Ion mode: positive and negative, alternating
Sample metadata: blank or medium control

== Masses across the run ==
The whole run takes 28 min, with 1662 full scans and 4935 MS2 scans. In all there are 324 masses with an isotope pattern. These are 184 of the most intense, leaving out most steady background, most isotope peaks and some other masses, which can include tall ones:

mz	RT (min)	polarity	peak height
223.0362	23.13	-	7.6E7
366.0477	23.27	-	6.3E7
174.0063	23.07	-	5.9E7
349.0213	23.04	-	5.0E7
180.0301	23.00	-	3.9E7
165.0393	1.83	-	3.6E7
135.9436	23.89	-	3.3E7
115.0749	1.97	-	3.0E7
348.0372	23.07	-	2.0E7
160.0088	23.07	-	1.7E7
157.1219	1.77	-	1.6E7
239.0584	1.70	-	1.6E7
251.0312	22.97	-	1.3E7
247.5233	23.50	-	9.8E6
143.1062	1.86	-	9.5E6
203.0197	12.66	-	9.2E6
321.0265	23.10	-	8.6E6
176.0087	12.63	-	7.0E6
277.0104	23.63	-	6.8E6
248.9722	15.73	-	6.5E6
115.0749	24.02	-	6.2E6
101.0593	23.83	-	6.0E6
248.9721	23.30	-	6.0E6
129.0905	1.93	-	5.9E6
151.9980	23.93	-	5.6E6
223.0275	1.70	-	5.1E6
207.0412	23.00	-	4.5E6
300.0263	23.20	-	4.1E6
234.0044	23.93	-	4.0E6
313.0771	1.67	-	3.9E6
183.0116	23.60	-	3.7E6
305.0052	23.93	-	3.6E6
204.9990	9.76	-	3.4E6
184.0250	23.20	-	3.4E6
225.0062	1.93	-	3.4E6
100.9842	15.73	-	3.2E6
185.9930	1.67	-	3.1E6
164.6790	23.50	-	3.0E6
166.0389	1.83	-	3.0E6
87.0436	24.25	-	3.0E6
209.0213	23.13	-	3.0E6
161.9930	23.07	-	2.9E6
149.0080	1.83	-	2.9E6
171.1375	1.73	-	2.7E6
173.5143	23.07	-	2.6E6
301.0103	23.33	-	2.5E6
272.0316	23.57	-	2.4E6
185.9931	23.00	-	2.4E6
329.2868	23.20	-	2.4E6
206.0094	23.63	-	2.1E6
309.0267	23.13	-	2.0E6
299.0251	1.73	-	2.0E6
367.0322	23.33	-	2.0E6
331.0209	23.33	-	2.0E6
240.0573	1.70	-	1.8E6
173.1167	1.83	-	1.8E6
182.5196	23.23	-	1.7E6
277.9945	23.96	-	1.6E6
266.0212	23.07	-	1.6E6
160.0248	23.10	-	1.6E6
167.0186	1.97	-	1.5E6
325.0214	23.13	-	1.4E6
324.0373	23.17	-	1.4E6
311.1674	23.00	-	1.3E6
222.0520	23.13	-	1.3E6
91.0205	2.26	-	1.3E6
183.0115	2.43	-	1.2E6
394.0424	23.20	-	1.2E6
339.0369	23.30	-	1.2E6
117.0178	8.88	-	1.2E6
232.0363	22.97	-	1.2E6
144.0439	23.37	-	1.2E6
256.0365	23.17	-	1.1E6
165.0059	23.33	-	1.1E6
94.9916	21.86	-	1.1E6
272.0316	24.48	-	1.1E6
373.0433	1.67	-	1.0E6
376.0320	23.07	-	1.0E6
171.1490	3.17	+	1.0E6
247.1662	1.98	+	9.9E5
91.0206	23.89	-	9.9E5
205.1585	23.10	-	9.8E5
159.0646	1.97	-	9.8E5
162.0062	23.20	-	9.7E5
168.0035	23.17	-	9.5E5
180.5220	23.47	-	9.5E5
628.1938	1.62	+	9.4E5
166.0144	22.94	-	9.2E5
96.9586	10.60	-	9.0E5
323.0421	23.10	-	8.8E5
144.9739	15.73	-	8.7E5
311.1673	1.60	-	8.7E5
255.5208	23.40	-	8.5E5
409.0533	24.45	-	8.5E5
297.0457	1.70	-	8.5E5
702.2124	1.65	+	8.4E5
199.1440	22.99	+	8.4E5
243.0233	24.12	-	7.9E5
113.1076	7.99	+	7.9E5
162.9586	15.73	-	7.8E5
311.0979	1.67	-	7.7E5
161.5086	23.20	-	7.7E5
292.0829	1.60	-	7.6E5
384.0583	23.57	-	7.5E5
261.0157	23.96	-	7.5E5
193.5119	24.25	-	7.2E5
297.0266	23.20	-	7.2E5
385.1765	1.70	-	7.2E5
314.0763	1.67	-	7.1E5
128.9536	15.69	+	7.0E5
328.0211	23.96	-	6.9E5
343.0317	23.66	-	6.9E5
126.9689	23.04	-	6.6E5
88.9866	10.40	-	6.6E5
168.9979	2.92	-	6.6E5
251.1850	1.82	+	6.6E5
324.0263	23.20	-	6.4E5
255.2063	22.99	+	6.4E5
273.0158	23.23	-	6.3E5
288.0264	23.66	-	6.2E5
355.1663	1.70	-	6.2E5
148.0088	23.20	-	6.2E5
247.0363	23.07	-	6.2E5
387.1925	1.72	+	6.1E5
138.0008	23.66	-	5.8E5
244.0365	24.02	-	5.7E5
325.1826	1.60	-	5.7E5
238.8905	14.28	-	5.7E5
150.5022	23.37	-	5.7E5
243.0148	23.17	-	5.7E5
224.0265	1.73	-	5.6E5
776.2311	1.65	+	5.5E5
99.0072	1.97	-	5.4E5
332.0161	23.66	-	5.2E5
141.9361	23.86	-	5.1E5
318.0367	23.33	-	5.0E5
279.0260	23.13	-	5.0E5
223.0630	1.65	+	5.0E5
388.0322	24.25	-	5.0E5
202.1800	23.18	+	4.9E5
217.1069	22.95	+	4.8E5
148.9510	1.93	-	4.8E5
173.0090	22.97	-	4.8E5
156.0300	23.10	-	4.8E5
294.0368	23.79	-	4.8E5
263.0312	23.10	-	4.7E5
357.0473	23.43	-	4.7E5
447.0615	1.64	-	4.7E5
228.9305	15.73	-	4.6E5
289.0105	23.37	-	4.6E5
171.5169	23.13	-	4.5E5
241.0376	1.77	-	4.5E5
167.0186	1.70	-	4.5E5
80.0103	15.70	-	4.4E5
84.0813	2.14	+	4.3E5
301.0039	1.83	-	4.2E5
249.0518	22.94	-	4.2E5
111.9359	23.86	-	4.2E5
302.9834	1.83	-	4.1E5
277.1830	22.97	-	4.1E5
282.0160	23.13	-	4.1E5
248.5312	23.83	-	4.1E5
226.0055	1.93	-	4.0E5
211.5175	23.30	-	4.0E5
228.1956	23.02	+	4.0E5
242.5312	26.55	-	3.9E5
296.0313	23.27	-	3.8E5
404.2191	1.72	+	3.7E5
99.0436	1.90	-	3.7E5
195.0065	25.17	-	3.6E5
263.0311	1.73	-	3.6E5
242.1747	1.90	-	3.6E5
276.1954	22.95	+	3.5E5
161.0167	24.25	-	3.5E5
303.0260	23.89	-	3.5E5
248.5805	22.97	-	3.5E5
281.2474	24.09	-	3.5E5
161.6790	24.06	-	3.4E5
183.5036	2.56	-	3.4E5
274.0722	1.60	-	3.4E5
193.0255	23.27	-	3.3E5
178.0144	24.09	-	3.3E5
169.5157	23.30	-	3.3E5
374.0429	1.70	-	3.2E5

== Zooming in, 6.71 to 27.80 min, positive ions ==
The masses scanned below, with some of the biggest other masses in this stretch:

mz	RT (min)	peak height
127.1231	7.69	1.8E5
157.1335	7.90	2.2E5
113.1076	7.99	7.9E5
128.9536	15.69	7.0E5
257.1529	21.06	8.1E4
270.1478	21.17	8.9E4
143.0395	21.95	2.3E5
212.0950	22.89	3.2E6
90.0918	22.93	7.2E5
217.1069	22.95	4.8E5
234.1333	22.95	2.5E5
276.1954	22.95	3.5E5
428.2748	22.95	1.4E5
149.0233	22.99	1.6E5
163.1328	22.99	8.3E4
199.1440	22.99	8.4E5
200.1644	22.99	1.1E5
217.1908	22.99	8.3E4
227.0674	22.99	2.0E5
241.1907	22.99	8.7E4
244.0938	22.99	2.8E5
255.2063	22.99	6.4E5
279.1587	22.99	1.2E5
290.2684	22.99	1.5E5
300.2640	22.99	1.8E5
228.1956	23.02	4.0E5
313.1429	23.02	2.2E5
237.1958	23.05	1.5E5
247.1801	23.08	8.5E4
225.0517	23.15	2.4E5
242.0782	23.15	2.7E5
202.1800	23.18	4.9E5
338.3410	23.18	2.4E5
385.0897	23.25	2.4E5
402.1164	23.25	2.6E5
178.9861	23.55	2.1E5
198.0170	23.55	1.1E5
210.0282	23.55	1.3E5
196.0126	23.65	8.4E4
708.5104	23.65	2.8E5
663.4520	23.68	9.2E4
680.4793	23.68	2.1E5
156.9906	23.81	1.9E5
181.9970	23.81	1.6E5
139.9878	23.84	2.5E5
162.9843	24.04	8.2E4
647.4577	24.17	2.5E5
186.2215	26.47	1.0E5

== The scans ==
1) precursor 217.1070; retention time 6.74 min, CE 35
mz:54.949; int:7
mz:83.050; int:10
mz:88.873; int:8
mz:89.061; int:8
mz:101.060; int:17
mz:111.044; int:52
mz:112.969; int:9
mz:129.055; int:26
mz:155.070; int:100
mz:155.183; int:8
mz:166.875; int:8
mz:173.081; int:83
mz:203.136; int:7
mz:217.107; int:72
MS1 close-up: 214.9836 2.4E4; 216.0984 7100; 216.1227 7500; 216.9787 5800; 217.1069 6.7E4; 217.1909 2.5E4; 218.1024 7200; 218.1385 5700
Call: [M+H]+ of C10H16O5; best candidate, uncertain: Lactone G (AA-DEG), O=C1CCCCC(=O)OCCOCCO1.
Peak formulas, by exact mass: 217.107 = C10H17O5+ (precursor); 173.081 = C8H13O4+ (loss of C2H4O); 155.070 = C8H11O3+ (loss of C2H6O2); 129.055 = C6H9O3+ (loss of C4H8O2); 111.044 = C6H7O2+; 101.060 = C5H9O2+; 89.061 = C4H9O2+; 83.050 = C5H7O+
Possible structures for C10H16O5 [M+H]+ (probability): Lactone G (AA-DEG), O=C1CCCCC(=O)OCCOCCO1 0.61; none of these 0.39

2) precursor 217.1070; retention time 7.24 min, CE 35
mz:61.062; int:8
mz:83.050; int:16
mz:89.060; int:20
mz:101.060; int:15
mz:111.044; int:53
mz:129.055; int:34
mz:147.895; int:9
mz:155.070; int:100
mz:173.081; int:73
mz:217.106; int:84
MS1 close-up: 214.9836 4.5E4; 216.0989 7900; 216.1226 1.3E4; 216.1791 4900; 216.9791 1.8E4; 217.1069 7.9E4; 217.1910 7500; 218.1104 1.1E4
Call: [M+H]+ of C10H16O5; best candidate, uncertain: Lactone G (AA-DEG), O=C1CCCCC(=O)OCCOCCO1.
Peak formulas, by exact mass: 217.106 = C10H17O5+ (precursor); 173.081 = C8H13O4+ (loss of C2H4O); 155.070 = C8H11O3+ (loss of C2H6O2); 129.055 = C6H9O3+ (loss of C4H8O2); 111.044 = C6H7O2+; 101.060 = C5H9O2+; 89.060 = C4H9O2+; 83.050 = C5H7O+
Possible structures for C10H16O5 [M+H]+ (probability): Lactone G (AA-DEG), O=C1CCCCC(=O)OCCOCCO1 0.61; none of these 0.39

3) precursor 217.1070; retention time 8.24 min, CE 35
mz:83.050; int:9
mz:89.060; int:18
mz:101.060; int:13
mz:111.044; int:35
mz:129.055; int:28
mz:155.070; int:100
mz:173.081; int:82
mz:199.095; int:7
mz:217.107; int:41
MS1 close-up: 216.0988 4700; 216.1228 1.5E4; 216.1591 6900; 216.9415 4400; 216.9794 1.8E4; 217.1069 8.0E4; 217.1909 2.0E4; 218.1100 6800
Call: [M+H]+ of C10H16O5; best candidate, uncertain: Lactone G (AA-DEG), O=C1CCCCC(=O)OCCOCCO1. This scan alone may not settle the call.
Peak formulas, by exact mass: 217.107 = C10H17O5+ (precursor); 173.081 = C8H13O4+ (loss of C2H4O); 155.070 = C8H11O3+ (loss of C2H6O2); 129.055 = C6H9O3+ (loss of C4H8O2); 111.044 = C6H7O2+; 101.060 = C5H9O2+; 89.060 = C4H9O2+; 83.050 = C5H7O+
Possible structures for C10H16O5 [M+H]+ (probability): Lactone G (AA-DEG), O=C1CCCCC(=O)OCCOCCO1 0.58; none of these 0.42

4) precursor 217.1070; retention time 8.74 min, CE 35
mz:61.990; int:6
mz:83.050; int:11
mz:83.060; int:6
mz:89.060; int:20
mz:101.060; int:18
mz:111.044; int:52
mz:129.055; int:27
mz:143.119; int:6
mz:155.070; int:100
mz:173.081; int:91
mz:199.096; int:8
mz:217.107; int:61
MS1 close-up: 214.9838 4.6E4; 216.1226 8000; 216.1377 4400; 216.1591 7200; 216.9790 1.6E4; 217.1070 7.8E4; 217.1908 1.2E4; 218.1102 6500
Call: [M+H]+ of C10H16O5; best candidate, uncertain: Lactone G (AA-DEG), O=C1CCCCC(=O)OCCOCCO1. This scan alone may not settle the call.
Peak formulas, by exact mass: 217.107 = C10H17O5+ (precursor); 199.096 = C10H15O4+ (loss of H2O); 173.081 = C8H13O4+ (loss of C2H4O); 155.070 = C8H11O3+ (loss of C2H6O2); 129.055 = C6H9O3+ (loss of C4H8O2); 111.044 = C6H7O2+; 101.060 = C5H9O2+; 89.060 = C4H9O2+; 83.050 = C5H7O+
Possible structures for C10H16O5 [M+H]+ (probability): Lactone G (AA-DEG), O=C1CCCCC(=O)OCCOCCO1 0.57; none of these 0.43

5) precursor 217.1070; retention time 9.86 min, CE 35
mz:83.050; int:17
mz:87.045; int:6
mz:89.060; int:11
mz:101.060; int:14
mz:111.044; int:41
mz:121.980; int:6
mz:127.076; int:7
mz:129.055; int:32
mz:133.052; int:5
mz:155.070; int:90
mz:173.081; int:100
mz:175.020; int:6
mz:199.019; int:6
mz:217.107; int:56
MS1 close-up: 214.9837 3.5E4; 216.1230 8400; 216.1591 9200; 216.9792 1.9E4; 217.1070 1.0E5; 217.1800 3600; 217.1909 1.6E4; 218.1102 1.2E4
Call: [M+H]+ of C10H16O5; best candidate, uncertain: Lactone G (AA-DEG), O=C1CCCCC(=O)OCCOCCO1.
Peak formulas, by exact mass: 217.107 = C10H17O5+ (precursor); 173.081 = C8H13O4+ (loss of C2H4O); 155.070 = C8H11O3+ (loss of C2H6O2); 129.055 = C6H9O3+ (loss of C4H8O2); 127.076 = C7H11O2+ (loss of C3H6O3); 111.044 = C6H7O2+; 101.060 = C5H9O2+; 89.060 = C4H9O2+; 87.045 = C4H7O2+; 83.050 = C5H7O+
Possible structures for C10H16O5 [M+H]+ (probability): Lactone G (AA-DEG), O=C1CCCCC(=O)OCCOCCO1 0.61; none of these 0.39

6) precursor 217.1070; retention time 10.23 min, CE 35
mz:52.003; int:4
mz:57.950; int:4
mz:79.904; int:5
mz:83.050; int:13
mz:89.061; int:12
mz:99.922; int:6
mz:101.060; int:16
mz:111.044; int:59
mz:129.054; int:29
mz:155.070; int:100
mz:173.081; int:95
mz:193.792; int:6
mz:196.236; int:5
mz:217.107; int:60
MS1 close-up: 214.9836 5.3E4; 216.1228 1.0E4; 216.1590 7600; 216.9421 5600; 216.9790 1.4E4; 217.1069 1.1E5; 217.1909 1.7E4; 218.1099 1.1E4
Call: [M+H]+ of C10H16O5; best candidate, uncertain: Lactone G (AA-DEG), O=C1CCCCC(=O)OCCOCCO1.
Peak formulas, by exact mass: 217.107 = C10H17O5+ (precursor); 173.081 = C8H13O4+ (loss of C2H4O); 155.070 = C8H11O3+ (loss of C2H6O2); 129.054 = C6H9O3+ (loss of C4H8O2); 111.044 = C6H7O2+; 101.060 = C5H9O2+; 89.061 = C4H9O2+; 83.050 = C5H7O+
Possible structures for C10H16O5 [M+H]+ (probability): Lactone G (AA-DEG), O=C1CCCCC(=O)OCCOCCO1 0.61; none of these 0.39

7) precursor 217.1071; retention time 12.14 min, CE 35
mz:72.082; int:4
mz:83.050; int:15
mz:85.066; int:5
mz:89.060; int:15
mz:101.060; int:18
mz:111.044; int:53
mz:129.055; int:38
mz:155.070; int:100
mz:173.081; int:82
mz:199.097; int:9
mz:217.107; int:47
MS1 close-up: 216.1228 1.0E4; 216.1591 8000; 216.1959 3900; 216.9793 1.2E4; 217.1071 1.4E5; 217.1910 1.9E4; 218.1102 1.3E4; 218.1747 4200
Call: [M+H]+ of C10H16O5; best candidate, uncertain: Lactone G (AA-DEG), O=C1CCCCC(=O)OCCOCCO1.
Peak formulas, by exact mass: 217.107 = C10H17O5+ (precursor); 199.097 = C10H15O4+ (loss of H2O); 173.081 = C8H13O4+ (loss of C2H4O); 155.070 = C8H11O3+ (loss of C2H6O2); 129.055 = C6H9O3+ (loss of C4H8O2); 111.044 = C6H7O2+; 101.060 = C5H9O2+; 89.060 = C4H9O2+; 85.066 = C5H9O+; 83.050 = C5H7O+
Possible structures for C10H16O5 [M+H]+ (probability): Lactone G (AA-DEG), O=C1CCCCC(=O)OCCOCCO1 0.62; none of these 0.38

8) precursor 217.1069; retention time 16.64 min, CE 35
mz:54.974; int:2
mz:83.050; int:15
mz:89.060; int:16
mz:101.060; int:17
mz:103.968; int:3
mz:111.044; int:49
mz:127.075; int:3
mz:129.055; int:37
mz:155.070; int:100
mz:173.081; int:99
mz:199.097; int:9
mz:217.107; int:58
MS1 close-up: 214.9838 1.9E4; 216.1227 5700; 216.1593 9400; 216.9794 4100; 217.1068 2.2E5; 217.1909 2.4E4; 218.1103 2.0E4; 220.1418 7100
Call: [M+H]+ of C10H16O5; best candidate, uncertain: Lactone G (AA-DEG), O=C1CCCCC(=O)OCCOCCO1. This scan alone may not settle the call.
Peak formulas, by exact mass: 217.107 = C10H17O5+ (precursor); 199.097 = C10H15O4+ (loss of H2O); 173.081 = C8H13O4+ (loss of C2H4O); 155.070 = C8H11O3+ (loss of C2H6O2); 129.055 = C6H9O3+ (loss of C4H8O2); 111.044 = C6H7O2+; 101.060 = C5H9O2+; 89.060 = C4H9O2+; 83.050 = C5H7O+
Possible structures for C10H16O5 [M+H]+ (probability): Lactone G (AA-DEG), O=C1CCCCC(=O)OCCOCCO1 0.58; none of these 0.42

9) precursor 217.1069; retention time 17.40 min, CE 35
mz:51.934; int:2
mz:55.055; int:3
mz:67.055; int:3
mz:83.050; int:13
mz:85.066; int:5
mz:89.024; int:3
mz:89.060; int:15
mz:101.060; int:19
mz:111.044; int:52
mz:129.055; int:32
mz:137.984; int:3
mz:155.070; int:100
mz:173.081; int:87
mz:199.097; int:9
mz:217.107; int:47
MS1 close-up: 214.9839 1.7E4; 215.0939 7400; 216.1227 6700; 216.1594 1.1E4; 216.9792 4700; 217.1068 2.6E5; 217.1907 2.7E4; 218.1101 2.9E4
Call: [M+H]+ of C10H16O5; best candidate, uncertain: Lactone G (AA-DEG), O=C1CCCCC(=O)OCCOCCO1.
Peak formulas, by exact mass: 217.107 = C10H17O5+ (precursor); 199.097 = C10H15O4+ (loss of H2O); 173.081 = C8H13O4+ (loss of C2H4O); 155.070 = C8H11O3+ (loss of C2H6O2); 129.055 = C6H9O3+ (loss of C4H8O2); 111.044 = C6H7O2+; 101.060 = C5H9O2+; 89.060 = C4H9O2+; 85.066 = C5H9O+; 83.050 = C5H7O+
Possible structures for C10H16O5 [M+H]+ (probability): Lactone G (AA-DEG), O=C1CCCCC(=O)OCCOCCO1 0.62; none of these 0.38

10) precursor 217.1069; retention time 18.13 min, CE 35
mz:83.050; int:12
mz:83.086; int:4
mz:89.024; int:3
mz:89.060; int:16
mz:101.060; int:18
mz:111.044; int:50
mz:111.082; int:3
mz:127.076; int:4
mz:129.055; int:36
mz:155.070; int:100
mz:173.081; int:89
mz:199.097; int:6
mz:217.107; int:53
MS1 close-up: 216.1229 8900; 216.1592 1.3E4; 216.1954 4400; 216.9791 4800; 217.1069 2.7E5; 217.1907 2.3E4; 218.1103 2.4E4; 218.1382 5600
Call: [M+H]+ of C10H16O5; best candidate, uncertain: Lactone G (AA-DEG), O=C1CCCCC(=O)OCCOCCO1.
Peak formulas, by exact mass: 217.107 = C10H17O5+ (precursor); 199.097 = C10H15O4+ (loss of H2O); 173.081 = C8H13O4+ (loss of C2H4O); 155.070 = C8H11O3+ (loss of C2H6O2); 129.055 = C6H9O3+ (loss of C4H8O2); 127.076 = C7H11O2+ (loss of C3H6O3); 111.044 = C6H7O2+; 101.060 = C5H9O2+; 89.060 = C4H9O2+; 83.086 = C6H11+; 83.050 = C5H7O+
Possible structures for C10H16O5 [M+H]+ (probability): Lactone G (AA-DEG), O=C1CCCCC(=O)OCCOCCO1 0.62; none of these 0.38

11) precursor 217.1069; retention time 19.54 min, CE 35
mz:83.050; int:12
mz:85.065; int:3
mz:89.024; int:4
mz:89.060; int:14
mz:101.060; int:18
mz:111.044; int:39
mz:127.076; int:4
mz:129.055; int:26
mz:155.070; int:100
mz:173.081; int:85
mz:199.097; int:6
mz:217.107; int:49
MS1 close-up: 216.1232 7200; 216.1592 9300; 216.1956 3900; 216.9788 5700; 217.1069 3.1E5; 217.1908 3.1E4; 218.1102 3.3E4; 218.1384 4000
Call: [M+H]+ of C10H16O5; best candidate, uncertain: Lactone G (AA-DEG), O=C1CCCCC(=O)OCCOCCO1.
Peak formulas, by exact mass: 217.107 = C10H17O5+ (precursor); 199.097 = C10H15O4+ (loss of H2O); 173.081 = C8H13O4+ (loss of C2H4O); 155.070 = C8H11O3+ (loss of C2H6O2); 129.055 = C6H9O3+ (loss of C4H8O2); 111.044 = C6H7O2+; 101.060 = C5H9O2+; 89.060 = C4H9O2+; 83.050 = C5H7O+
Possible structures for C10H16O5 [M+H]+ (probability): Lactone G (AA-DEG), O=C1CCCCC(=O)OCCOCCO1 0.62; none of these 0.38

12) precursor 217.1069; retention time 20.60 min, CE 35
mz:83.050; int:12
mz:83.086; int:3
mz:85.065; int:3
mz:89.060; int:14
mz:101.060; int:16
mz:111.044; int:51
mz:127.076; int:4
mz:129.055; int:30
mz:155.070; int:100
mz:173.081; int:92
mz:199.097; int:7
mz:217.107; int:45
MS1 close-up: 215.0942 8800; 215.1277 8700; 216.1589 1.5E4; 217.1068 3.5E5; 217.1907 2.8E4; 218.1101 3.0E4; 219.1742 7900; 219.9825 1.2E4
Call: [M+H]+ of C10H16O5; best candidate, uncertain: Lactone G (AA-DEG), O=C1CCCCC(=O)OCCOCCO1.
Peak formulas, by exact mass: 217.107 = C10H17O5+ (precursor); 199.097 = C10H15O4+ (loss of H2O); 173.081 = C8H13O4+ (loss of C2H4O); 155.070 = C8H11O3+ (loss of C2H6O2); 129.055 = C6H9O3+ (loss of C4H8O2); 127.076 = C7H11O2+ (loss of C3H6O3); 111.044 = C6H7O2+; 101.060 = C5H9O2+; 89.060 = C4H9O2+; 83.050 = C5H7O+
Possible structures for C10H16O5 [M+H]+ (probability): Lactone G (AA-DEG), O=C1CCCCC(=O)OCCOCCO1 0.62; none of these 0.38

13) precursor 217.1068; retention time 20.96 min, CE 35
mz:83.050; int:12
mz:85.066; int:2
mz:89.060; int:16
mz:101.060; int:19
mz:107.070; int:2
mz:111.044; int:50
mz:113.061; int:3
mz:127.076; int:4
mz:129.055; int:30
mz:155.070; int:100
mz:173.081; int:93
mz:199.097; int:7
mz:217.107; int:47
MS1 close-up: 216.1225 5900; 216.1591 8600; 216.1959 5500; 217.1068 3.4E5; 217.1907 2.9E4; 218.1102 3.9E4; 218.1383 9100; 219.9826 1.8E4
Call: [M+H]+ of C10H16O5; best candidate, uncertain: Lactone G (AA-DEG), O=C1CCCCC(=O)OCCOCCO1.
Peak formulas, by exact mass: 217.107 = C10H17O5+ (precursor); 199.097 = C10H15O4+ (loss of H2O); 173.081 = C8H13O4+ (loss of C2H4O); 155.070 = C8H11O3+ (loss of C2H6O2); 129.055 = C6H9O3+ (loss of C4H8O2); 111.044 = C6H7O2+; 101.060 = C5H9O2+; 89.060 = C4H9O2+; 83.050 = C5H7O+
Possible structures for C10H16O5 [M+H]+ (probability): Lactone G (AA-DEG), O=C1CCCCC(=O)OCCOCCO1 0.62; none of these 0.38

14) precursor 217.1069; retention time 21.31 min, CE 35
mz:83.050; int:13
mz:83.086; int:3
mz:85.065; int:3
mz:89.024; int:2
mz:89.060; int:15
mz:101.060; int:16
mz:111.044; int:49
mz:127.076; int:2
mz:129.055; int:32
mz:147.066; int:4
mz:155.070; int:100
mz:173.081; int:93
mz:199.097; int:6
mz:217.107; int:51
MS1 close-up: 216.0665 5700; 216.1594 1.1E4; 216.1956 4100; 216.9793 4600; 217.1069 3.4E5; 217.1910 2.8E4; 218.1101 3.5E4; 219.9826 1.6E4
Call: [M+H]+ of C10H16O5; best candidate, uncertain: Lactone G (AA-DEG), O=C1CCCCC(=O)OCCOCCO1.
Peak formulas, by exact mass: 217.107 = C10H17O5+ (precursor); 199.097 = C10H15O4+ (loss of H2O); 173.081 = C8H13O4+ (loss of C2H4O); 155.070 = C8H11O3+ (loss of C2H6O2); 129.055 = C6H9O3+ (loss of C4H8O2); 111.044 = C6H7O2+; 101.060 = C5H9O2+; 89.060 = C4H9O2+; 83.050 = C5H7O+
Possible structures for C10H16O5 [M+H]+ (probability): Lactone G (AA-DEG), O=C1CCCCC(=O)OCCOCCO1 0.62; none of these 0.38

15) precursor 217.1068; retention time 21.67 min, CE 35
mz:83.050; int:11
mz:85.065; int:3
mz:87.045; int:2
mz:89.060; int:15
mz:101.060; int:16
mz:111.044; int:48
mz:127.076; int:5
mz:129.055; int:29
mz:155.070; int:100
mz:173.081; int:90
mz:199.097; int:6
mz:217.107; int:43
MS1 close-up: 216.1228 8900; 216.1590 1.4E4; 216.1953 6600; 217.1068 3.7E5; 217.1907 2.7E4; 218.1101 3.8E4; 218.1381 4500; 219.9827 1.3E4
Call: [M+H]+ of C10H16O5; best candidate, uncertain: Lactone G (AA-DEG), O=C1CCCCC(=O)OCCOCCO1.
Peak formulas, by exact mass: 217.107 = C10H17O5+ (precursor); 199.097 = C10H15O4+ (loss of H2O); 173.081 = C8H13O4+ (loss of C2H4O); 155.070 = C8H11O3+ (loss of C2H6O2); 129.055 = C6H9O3+ (loss of C4H8O2); 127.076 = C7H11O2+ (loss of C3H6O3); 111.044 = C6H7O2+; 101.060 = C5H9O2+; 89.060 = C4H9O2+; 83.050 = C5H7O+
Possible structures for C10H16O5 [M+H]+ (probability): Lactone G (AA-DEG), O=C1CCCCC(=O)OCCOCCO1 0.62; none of these 0.38

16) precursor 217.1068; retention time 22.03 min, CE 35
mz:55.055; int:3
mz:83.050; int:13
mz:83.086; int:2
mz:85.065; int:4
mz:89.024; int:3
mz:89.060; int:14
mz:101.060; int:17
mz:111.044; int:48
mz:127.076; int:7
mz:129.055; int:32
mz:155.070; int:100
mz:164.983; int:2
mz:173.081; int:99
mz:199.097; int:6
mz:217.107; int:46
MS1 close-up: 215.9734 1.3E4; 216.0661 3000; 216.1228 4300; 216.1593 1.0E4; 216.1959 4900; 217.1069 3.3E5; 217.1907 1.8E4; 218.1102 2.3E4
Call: [M+H]+ of C10H16O5; best candidate, uncertain: Lactone G (AA-DEG), O=C1CCCCC(=O)OCCOCCO1.
Peak formulas, by exact mass: 217.107 = C10H17O5+ (precursor); 199.097 = C10H15O4+ (loss of H2O); 173.081 = C8H13O4+ (loss of C2H4O); 155.070 = C8H11O3+ (loss of C2H6O2); 129.055 = C6H9O3+ (loss of C4H8O2); 127.076 = C7H11O2+ (loss of C3H6O3); 111.044 = C6H7O2+; 101.060 = C5H9O2+; 89.060 = C4H9O2+; 85.065 = C5H9O+; 83.050 = C5H7O+
Possible structures for C10H16O5 [M+H]+ (probability): Lactone G (AA-DEG), O=C1CCCCC(=O)OCCOCCO1 0.62; none of these 0.38

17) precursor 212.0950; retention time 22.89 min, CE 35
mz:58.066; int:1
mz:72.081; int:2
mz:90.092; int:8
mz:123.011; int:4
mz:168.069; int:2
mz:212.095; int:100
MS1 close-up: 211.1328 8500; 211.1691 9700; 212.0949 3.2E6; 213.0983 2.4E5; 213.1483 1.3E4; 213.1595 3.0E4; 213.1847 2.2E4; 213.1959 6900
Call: Composition C7H18NO4S+; not identified further. Likely class: Organic sulfonic acids and derivatives.
Peak formulas, by exact mass: 212.095 = C7H18NO4S+ (precursor); 168.069 = C5H14NO3S+ (loss of C2H4O); 123.011 = C3H7O3S+ (loss of C4H11NO); 90.092 = C4H12NO+; 72.081 = C4H10N+; 58.066 = C3H8N+

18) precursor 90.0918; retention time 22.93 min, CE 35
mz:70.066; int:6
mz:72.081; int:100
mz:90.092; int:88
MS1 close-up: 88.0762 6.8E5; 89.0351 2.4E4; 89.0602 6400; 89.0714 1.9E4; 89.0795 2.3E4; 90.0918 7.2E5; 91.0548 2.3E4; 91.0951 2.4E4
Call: [M+H]+ of C4H11NO; a weak lead is Dimethylethanolamine, CN(C)CCO or something close to it. Likely class: Organonitrogen compounds.
Peak formulas, by exact mass: 90.092 = C4H12NO+ (precursor); 72.081 = C4H10N+ (loss of H2O)
Possible structures for C4H11NO [M+H]+ (probability): Dimethylethanolamine, CN(C)CCO 0.23; none of these 0.77

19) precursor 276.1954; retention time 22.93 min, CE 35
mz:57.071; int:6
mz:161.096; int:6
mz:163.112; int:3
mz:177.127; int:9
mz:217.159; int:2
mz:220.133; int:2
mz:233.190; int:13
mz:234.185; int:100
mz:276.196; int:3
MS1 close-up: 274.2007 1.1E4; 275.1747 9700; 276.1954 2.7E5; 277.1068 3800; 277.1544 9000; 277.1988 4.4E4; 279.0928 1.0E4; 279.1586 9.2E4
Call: Composition C17H26NO2+; not identified further.
Peak formulas, by exact mass: 276.196 = C17H26NO2+ (precursor); 234.185 = C15H24NO+ (loss of C2H2O); 233.190 = C16H25O+ (loss of HNCO); 177.127 = C12H17O+ (loss of C5H9NO); 161.096 = C11H13O+; 57.071 = C4H9+

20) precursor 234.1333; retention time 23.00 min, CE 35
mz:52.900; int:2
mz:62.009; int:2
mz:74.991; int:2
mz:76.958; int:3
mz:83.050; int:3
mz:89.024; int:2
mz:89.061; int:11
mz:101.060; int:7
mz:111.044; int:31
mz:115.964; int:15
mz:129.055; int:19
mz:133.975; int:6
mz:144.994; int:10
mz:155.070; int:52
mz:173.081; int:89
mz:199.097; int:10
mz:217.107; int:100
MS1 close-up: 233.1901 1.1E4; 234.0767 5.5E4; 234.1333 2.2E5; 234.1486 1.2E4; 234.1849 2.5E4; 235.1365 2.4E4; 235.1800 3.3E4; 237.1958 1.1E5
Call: This mass peaks at the same time as that of scan 1, and together they fit one molecule, C10H16O5, as [M+H]+ there and [M+NH4]+ here. Likely Lactone G (AA-DEG), O=C1CCCCC(=O)OCCOCCO1 (C10H16O5, [M+NH4]+).
Peak formulas, by exact mass: 217.107 = C10H17O5+ (loss of NH3); 199.097 = C10H15O4+ (loss of H2O + NH3); 173.081 = C8H13O4+ (loss of C2H7NO); 155.070 = C8H11O3+; 129.055 = C6H9O3+; 111.044 = C6H7O2+; 101.060 = C5H9O2+; 89.061 = C4H9O2+
Possible structures for C10H16O5 [M+NH4]+ (probability): Lactone G (AA-DEG), O=C1CCCCC(=O)OCCOCCO1 0.84; none of these 0.16

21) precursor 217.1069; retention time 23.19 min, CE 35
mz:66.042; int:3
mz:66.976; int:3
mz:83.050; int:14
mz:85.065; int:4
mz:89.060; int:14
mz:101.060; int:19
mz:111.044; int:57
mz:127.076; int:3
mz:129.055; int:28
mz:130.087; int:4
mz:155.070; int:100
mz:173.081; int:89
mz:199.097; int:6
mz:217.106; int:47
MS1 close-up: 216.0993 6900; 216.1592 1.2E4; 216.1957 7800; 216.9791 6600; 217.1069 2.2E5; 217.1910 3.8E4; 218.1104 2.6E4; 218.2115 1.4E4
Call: Elutes with scan 20, and together they fit one molecule, C10H16O5, as [M+NH4]+ there and [M+H]+ here. [M+H]+ of C10H16O5; best candidate, uncertain: Lactone G (AA-DEG), O=C1CCCCC(=O)OCCOCCO1.
Peak formulas, by exact mass: 217.106 = C10H17O5+ (precursor); 199.097 = C10H15O4+ (loss of H2O); 173.081 = C8H13O4+ (loss of C2H4O); 155.070 = C8H11O3+ (loss of C2H6O2); 129.055 = C6H9O3+ (loss of C4H8O2); 111.044 = C6H7O2+; 101.060 = C5H9O2+; 89.060 = C4H9O2+; 83.050 = C5H7O+
Possible structures for C10H16O5 [M+H]+ (probability): Lactone G (AA-DEG), O=C1CCCCC(=O)OCCOCCO1 0.62; none of these 0.38

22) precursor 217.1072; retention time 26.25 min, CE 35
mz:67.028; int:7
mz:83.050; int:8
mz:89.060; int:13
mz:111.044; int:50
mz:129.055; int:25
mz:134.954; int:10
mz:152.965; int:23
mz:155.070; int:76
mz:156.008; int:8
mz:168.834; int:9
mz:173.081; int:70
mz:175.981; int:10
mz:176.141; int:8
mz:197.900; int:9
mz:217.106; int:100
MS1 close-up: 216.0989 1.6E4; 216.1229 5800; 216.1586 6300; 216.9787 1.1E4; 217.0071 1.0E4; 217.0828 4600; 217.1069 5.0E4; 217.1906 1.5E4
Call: This mass peaks at the same time as that of scan 20, and together they fit one molecule, C10H16O5, as [M+NH4]+ there and [M+H]+ here. [M+H]+ of C10H16O5; best candidate, uncertain: Lactone G (AA-DEG), O=C1CCCCC(=O)OCCOCCO1. This scan alone may not settle the call.
Peak formulas, by exact mass: 173.081 = C8H13O4+ (loss of C2H4O); 155.070 = C8H11O3+ (loss of C2H6O2); 129.055 = C6H9O3+ (loss of C4H8O2); 111.044 = C6H7O2+; 89.060 = C4H9O2+; 83.050 = C5H7O+
Possible structures for C10H16O5 [M+H]+ (probability): Lactone G (AA-DEG), O=C1CCCCC(=O)OCCOCCO1 0.58; none of these 0.42

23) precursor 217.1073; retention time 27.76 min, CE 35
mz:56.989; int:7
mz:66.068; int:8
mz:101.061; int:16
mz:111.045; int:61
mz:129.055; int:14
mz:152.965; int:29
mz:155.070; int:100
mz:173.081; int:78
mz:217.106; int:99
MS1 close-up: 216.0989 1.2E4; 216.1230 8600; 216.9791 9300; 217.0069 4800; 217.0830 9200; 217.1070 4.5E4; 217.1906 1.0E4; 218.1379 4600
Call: This mass peaks at the same time as that of scan 20, and the two masses fit one molecule, C10H16O5, as [M+NH4]+ there and [M+H]+ here. Without that clue: Best ion formula, uncertain: C9H14N4NaO+. This scan alone may not settle the call.

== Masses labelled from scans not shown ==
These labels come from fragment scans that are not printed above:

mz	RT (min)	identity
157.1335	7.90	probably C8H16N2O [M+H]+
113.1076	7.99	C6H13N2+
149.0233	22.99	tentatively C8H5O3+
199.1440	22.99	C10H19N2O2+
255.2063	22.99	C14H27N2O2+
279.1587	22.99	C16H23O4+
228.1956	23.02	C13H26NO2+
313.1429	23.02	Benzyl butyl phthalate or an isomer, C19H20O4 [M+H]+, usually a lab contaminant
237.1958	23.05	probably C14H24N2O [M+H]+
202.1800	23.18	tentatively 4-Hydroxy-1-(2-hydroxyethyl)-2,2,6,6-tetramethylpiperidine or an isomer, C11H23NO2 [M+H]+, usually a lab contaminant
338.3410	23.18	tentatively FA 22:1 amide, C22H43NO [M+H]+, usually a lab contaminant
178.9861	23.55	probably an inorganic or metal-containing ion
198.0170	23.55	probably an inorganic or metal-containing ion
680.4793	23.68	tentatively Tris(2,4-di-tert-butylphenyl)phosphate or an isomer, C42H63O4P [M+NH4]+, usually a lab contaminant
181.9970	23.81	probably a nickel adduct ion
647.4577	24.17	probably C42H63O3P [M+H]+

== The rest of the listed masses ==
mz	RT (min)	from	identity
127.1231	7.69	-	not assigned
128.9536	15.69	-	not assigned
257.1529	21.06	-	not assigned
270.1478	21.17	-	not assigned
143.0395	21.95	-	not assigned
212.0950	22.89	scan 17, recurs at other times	C7H18NO4S+ (perhaps background, or a peak's tail)
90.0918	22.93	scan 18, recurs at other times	tentatively Dimethylethanolamine or an isomer, C4H11NO [M+H]+ (perhaps background, or a peak's tail)
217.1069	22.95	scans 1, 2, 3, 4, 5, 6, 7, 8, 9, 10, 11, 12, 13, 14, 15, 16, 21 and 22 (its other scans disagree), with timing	probably [M+H]+ of the molecule that gives 234.1333 (likely Lactone G (AA-DEG)), usually a lab contaminant
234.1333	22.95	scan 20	likely Lactone G (AA-DEG), C10H16O5 [M+NH4]+, usually a lab contaminant
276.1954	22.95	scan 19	C17H26NO2+
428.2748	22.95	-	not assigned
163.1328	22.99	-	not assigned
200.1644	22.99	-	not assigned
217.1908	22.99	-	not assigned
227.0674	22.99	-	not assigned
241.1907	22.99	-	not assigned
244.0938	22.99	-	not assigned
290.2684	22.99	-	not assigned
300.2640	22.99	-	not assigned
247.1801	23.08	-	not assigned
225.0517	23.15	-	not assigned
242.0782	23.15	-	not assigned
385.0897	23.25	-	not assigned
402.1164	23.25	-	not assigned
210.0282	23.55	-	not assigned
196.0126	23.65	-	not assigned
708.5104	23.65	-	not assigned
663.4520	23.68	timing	probably [M+H]+ of the molecule that gives 680.4793 (tentatively Tris(2,4-di-tert-butylphenyl)phosphate or an isomer), usually a lab contaminant
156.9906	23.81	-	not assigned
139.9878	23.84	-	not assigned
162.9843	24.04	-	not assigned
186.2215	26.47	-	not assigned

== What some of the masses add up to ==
- At 22.95 min, 2 masses probably come from one molecule, likely Lactone G (AA-DEG) (C10H16O5), usually a lab contaminant: 234.1333 [M+NH4]+ and 217.1069 [M+H]+.
- At 23.68 min, 2 masses probably come from one molecule, tentatively Tris(2,4-di-tert-butylphenyl)phosphate or an isomer (C42H63O4P), usually a lab contaminant: 680.4793 [M+NH4]+ and 663.4520 [M+H]+.